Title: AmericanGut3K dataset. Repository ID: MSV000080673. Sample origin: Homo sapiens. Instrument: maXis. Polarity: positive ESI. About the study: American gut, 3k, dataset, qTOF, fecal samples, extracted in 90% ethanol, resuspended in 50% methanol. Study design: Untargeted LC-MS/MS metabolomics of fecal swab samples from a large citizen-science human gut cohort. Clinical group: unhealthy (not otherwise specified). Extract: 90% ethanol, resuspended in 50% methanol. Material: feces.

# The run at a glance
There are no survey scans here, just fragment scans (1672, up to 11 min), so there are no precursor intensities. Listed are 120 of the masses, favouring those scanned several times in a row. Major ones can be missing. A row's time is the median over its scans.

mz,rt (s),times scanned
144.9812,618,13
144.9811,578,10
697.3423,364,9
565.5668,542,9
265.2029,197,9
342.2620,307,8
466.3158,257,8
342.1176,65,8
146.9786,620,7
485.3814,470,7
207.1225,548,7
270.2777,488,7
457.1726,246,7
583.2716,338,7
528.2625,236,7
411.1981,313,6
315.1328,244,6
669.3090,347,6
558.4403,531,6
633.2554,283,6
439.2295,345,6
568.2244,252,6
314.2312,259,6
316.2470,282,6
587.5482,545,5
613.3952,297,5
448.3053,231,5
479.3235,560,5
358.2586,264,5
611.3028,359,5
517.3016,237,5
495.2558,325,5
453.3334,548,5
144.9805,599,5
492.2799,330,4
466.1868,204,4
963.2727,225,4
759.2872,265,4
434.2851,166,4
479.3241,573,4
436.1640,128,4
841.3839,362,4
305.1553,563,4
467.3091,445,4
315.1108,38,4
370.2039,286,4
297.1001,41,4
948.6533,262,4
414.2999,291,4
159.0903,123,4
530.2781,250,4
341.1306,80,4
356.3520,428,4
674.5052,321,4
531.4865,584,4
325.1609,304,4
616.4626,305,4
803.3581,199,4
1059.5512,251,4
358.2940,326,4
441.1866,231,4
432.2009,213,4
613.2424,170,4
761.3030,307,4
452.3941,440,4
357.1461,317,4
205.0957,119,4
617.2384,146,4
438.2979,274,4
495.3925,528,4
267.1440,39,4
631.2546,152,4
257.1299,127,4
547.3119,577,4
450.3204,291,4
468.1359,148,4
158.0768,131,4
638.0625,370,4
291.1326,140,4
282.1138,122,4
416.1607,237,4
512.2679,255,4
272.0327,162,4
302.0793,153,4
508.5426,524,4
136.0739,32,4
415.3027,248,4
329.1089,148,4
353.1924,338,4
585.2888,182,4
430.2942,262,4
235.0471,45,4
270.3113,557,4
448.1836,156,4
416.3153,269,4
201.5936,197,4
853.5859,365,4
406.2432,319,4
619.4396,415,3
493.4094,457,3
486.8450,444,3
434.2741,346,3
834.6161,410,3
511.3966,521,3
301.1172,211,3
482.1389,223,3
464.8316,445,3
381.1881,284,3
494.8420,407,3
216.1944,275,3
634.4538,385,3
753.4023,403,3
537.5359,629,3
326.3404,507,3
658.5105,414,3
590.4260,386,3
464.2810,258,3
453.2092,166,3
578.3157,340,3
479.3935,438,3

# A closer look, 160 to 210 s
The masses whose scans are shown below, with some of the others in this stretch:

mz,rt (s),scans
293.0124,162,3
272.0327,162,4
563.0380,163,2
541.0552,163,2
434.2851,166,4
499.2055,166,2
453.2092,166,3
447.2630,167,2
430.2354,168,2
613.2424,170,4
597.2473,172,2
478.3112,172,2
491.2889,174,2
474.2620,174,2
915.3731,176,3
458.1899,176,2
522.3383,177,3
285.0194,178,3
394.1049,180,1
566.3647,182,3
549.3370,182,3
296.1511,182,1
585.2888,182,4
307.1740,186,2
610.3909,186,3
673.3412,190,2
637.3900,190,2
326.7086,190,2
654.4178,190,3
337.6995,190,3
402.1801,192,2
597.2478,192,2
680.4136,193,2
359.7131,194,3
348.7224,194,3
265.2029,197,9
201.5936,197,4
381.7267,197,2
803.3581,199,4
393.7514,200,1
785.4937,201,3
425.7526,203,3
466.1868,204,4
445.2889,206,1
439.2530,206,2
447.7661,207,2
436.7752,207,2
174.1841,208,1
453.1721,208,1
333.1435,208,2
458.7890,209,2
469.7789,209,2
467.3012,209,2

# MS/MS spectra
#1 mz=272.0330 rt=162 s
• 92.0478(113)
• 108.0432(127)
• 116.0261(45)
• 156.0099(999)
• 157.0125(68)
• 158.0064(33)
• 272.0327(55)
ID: Tentatively sulfamethizole, Cc1nnc(NS(=O)(=O)c2ccc(N)cc2)s1 (C9H10N4O2S2, [M+H]+). The selected precursor is its M+1 isotope peak. Confidence 0.54.

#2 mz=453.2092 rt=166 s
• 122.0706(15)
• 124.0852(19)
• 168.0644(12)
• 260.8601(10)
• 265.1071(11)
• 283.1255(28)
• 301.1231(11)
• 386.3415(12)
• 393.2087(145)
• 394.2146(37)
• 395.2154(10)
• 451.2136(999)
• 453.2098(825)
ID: Tentative composition C24H31F2O6+. A better scan would help confirm this.

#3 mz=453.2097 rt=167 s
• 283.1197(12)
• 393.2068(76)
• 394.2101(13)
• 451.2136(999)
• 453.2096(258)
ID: Tentative composition C24H31F2O6+. A better scan would help confirm this. Much of the strong signal is not assigned to this ion.

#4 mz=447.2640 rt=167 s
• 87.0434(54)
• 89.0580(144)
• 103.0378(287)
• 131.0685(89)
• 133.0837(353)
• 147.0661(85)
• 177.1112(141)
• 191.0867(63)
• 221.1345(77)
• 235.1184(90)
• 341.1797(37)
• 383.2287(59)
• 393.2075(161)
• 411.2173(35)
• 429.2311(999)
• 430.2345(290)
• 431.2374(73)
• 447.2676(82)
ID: Low-mass fragments fit 103.0378 C4H7O3+, 87.0434 C4H7O2+. No confident formula. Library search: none.

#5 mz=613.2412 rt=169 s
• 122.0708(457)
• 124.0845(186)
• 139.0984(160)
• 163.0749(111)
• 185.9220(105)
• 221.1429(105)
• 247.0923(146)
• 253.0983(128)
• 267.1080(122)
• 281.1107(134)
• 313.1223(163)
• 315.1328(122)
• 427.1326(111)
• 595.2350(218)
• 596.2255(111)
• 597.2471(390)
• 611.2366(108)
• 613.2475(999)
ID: Low-mass fragments fit 122.0708 C6H8N3+. No confident formula. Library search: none.

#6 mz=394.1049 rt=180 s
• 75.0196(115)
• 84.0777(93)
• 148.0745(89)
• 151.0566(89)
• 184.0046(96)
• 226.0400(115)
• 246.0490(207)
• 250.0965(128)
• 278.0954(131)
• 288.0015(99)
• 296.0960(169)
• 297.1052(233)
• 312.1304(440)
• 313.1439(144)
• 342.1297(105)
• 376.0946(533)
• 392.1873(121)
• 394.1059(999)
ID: Precursor loses H2O to 376.0946. Tentative formulas, best first: C15H19F3N3O4S+, score 0.46. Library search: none.

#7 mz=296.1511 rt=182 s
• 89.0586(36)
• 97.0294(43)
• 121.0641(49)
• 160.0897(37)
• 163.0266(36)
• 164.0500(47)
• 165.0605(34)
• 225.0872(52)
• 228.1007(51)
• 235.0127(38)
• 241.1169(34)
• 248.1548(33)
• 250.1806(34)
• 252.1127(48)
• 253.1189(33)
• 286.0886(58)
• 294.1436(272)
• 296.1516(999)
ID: Low-mass fragments fit 89.0586 C4H9O2+. No confident formula. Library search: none.

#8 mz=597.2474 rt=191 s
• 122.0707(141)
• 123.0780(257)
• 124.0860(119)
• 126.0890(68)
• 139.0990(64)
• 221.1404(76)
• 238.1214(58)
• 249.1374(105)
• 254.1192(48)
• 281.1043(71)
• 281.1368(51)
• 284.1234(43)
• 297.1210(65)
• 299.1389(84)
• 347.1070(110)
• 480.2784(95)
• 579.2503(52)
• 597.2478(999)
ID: Low-mass fragments fit 124.0860 C6H10N3+, 122.0707 C6H8N3+. No confident formula. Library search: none.

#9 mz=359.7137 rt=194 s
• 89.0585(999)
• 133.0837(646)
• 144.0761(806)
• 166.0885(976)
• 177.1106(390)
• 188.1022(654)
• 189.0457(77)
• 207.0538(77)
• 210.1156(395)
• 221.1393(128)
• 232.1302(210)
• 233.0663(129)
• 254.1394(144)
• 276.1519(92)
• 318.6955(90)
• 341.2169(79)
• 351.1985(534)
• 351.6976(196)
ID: Low-mass fragments fit 144.0761 C5H10N3O2+. No confident formula. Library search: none.

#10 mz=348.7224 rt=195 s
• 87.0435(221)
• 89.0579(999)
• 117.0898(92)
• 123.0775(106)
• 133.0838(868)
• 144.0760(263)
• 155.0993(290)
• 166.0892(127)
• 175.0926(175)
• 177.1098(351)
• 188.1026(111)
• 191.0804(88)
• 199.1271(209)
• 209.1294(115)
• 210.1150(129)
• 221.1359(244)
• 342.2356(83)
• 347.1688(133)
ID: Low-mass fragments fit 144.0760 C5H10N3O2+, 87.0435 C4H7O2+. No confident formula. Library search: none.

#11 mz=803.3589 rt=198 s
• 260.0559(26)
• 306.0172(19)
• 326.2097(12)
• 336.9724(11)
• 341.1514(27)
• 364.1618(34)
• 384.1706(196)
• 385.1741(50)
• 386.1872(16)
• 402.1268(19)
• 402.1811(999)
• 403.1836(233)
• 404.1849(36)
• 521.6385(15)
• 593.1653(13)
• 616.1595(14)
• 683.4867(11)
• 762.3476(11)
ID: Tentatively moxifloxacin, COc1c(N2CC3CCCNC3C2)c(F)cc2c(=O)c(C(=O)O)cn(C3CC3)c12 or a related isomer (C21H24FN3O4, [2M+H]+). Another ion of the same compound would help confirm this. Confidence 0.57.

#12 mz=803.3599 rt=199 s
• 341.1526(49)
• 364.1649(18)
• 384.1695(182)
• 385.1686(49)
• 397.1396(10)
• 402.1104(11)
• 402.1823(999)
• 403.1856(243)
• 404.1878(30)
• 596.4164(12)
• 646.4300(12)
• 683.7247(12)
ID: Tentative composition C42H49F2N6O8+. Another ion of the same compound would help confirm this. Confidence 0.51.

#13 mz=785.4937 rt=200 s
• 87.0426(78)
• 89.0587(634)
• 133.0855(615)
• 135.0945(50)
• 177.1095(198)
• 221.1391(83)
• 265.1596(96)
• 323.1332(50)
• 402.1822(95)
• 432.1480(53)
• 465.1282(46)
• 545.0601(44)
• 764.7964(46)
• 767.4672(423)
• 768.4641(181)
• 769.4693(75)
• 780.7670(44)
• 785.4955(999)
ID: Tentatively HO-PEG17-OH, OCCOCCOCCOCCOCCOCCOCCOCCOCCOCCOCCOCCOCCOCCOCCOCCOCCO (C34H70O18, [M+NH4]+). The selected precursor is its M+1 isotope peak. Confidence 0.63.

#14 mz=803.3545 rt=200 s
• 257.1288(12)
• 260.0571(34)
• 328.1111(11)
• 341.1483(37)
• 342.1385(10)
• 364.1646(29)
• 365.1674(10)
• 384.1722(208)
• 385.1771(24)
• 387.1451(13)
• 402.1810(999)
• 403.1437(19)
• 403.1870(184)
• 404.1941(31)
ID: Tentatively moxifloxacin, COc1c(N2CC3CCCNC3C2)c(F)cc2c(=O)c(C(=O)O)cn(C3CC3)c12 or a related isomer (C21H24FN3O4, [2M+H]+). Another ion of the same compound would help confirm this. Confidence 0.64.

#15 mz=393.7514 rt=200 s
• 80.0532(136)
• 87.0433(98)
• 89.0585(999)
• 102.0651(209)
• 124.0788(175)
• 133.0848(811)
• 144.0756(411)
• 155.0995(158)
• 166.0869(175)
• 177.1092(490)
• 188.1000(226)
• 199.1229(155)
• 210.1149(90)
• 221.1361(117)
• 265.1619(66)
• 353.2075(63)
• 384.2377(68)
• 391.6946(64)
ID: Low-mass fragments fit 166.0869 C9H12NO2+, 144.0756 C5H10N3O2+, 102.0651 C3H8N3O+, 89.0585 C4H9O2+, 87.0433 C4H7O2+. Commonly read as 89.0585 (polyethylene glycol unit), though other structures fit. No confident formula. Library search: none.

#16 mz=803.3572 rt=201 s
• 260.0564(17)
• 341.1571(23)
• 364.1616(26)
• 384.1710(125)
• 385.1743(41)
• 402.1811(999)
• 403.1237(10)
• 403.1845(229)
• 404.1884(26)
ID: Likely moxifloxacin, COc1c(N2CC3CCCNC3C2)c(F)cc2c(=O)c(C(=O)O)cn(C3CC3)c12 or a close isomer (C21H24FN3O4, [2M+H]+). Another ion of the same compound would help confirm this. Confidence 0.74.

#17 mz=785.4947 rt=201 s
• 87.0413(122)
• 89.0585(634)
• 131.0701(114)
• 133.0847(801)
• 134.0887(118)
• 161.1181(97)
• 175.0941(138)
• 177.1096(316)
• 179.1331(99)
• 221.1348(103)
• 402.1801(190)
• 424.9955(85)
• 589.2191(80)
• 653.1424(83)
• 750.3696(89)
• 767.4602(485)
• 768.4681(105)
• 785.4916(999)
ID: Tentatively HO-PEG17-OH, OCCOCCOCCOCCOCCOCCOCCOCCOCCOCCOCCOCCOCCOCCOCCOCCOCCO (C34H70O18, [M+NH4]+). The selected precursor is its M+1 isotope peak. Confidence 0.52.

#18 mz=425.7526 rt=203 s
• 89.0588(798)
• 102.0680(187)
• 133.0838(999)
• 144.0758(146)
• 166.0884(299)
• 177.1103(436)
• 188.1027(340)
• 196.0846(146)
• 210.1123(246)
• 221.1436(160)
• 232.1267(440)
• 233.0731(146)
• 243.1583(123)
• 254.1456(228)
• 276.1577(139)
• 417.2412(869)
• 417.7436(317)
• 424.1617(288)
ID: Low-mass fragments fit 144.0758 C5H10N3O2+, 89.0588 C4H9O2+. Commonly read as 89.0588 (polyethylene glycol unit), though other structures fit. No confident formula. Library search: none.

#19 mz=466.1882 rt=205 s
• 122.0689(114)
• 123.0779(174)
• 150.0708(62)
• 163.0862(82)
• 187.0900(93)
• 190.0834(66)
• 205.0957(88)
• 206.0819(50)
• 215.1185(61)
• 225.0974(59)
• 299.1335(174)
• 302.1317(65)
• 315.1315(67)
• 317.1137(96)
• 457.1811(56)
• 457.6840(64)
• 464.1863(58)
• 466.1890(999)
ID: No confident formula. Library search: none.

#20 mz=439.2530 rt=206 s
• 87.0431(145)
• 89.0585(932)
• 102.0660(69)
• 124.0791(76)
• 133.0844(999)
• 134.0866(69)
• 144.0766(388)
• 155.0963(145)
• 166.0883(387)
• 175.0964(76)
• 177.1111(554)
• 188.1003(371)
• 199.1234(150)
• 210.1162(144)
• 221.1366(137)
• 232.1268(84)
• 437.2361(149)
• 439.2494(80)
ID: Tentative composition C20H39O10+. A better scan would help confirm this.

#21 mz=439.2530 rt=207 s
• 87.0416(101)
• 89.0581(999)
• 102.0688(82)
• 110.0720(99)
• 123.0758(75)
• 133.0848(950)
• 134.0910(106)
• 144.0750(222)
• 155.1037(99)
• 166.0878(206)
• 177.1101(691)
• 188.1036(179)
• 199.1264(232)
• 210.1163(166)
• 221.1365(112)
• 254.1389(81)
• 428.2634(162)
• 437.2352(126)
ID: Tentative composition C20H39O10+. A better scan would help confirm this. Much of the strong signal is not assigned to this ion.

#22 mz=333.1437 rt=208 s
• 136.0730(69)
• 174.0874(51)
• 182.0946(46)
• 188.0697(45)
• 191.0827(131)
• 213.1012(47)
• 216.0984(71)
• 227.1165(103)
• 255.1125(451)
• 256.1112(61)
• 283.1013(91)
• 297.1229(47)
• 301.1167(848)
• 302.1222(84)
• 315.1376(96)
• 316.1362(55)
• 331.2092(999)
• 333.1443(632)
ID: Likely formula C17H20N2O5 ([M+H]+, ion C17H21N2O5+). Confidence 0.93.
Peaks:
- m/z 188.0697 C11H10NO2+
- m/z 213.1012 C13H13N2O+
- m/z 227.1165 C14H15N2O+
- m/z 255.1125 C15H15N2O2+ loss of C2H6O3
- m/z 297.1229 C17H17N2O3+ loss of 2 H2O
- m/z 301.1167 C16H17N2O4+ loss of CH4O
- m/z 333.1443 precursor

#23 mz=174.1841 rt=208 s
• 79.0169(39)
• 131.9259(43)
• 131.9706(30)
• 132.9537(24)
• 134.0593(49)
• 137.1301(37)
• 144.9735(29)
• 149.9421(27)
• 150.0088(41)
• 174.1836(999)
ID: Tentative composition C10H24NO+. A better scan would help confirm this.

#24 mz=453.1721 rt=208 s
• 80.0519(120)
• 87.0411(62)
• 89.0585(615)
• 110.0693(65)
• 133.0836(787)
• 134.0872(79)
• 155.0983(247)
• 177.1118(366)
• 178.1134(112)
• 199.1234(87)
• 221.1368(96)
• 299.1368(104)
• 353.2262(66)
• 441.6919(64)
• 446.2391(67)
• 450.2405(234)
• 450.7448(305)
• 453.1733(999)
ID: Low-mass fragments fit 89.0585 C4H9O2+. Commonly read as 89.0585 (polyethylene glycol unit), though other structures fit. No confident formula. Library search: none.

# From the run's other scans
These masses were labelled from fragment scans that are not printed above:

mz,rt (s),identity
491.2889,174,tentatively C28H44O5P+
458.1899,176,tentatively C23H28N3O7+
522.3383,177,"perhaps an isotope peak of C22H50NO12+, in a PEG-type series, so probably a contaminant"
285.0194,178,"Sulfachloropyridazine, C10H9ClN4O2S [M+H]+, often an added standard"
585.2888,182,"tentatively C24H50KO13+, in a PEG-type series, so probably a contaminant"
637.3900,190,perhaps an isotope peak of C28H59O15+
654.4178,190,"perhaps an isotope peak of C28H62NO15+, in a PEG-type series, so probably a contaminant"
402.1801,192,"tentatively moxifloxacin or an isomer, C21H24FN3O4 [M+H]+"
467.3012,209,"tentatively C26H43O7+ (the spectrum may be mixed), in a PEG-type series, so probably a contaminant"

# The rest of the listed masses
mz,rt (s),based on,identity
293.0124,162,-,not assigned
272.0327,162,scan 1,perhaps an isotope peak of C9H11N4O2S2+
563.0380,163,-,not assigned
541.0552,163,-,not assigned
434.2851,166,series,"probably a PEG-type polymer or detergent, in a series 44.026 Da apart in neutral mass"
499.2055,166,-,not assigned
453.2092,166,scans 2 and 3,"tentatively C24H31F2O6+, in a PEG-type series, so probably a contaminant"
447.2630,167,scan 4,not assigned
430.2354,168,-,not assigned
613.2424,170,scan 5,not assigned
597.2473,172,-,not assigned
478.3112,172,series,"probably a PEG-type polymer or detergent, in a series 44.026 Da apart in neutral mass"
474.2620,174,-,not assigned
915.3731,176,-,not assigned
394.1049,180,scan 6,not assigned
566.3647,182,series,"probably a PEG-type polymer or detergent, in a series 44.026 Da apart in neutral mass"
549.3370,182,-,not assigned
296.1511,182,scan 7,not assigned
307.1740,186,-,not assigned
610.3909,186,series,"probably a PEG-type polymer or detergent, in a series 44.026 Da apart in neutral mass"
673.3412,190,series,"probably a PEG-type polymer or detergent, in a series 44.026 Da apart in neutral mass"
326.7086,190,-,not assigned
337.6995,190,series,"probably a PEG-type polymer or detergent, in a series 44.026 Da apart in neutral mass"
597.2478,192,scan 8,not assigned
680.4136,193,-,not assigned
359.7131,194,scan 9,not assigned
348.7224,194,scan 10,not assigned
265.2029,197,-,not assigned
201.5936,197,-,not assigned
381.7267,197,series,"probably a PEG-type polymer or detergent, in a series 44.026 Da apart in neutral mass"
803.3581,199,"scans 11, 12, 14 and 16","likely moxifloxacin or an isomer, C21H24FN3O4 [2M+H]+"
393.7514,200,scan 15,not assigned
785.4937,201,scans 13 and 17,perhaps an isotope peak of C34H74NO18+
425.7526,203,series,"probably a PEG-type polymer or detergent, in a series 44.026 Da apart in neutral mass"
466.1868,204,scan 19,not assigned
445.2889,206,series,"probably a PEG-type polymer or detergent, in a series 44.026 Da apart in neutral mass"
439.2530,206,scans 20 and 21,tentatively C20H39O10+
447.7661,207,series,"probably a PEG-type polymer or detergent, in a series 44.026 Da apart in neutral mass"
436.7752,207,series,"probably a PEG-type polymer or detergent, in a series 44.026 Da apart in neutral mass"
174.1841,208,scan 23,tentatively C10H24NO+
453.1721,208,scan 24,not assigned
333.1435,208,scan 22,probably C17H20N2O5 [M+H]+
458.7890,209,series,"probably a PEG-type polymer or detergent, in a series 44.026 Da apart in neutral mass"
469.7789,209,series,"probably a PEG-type polymer or detergent, in a series 44.026 Da apart in neutral mass"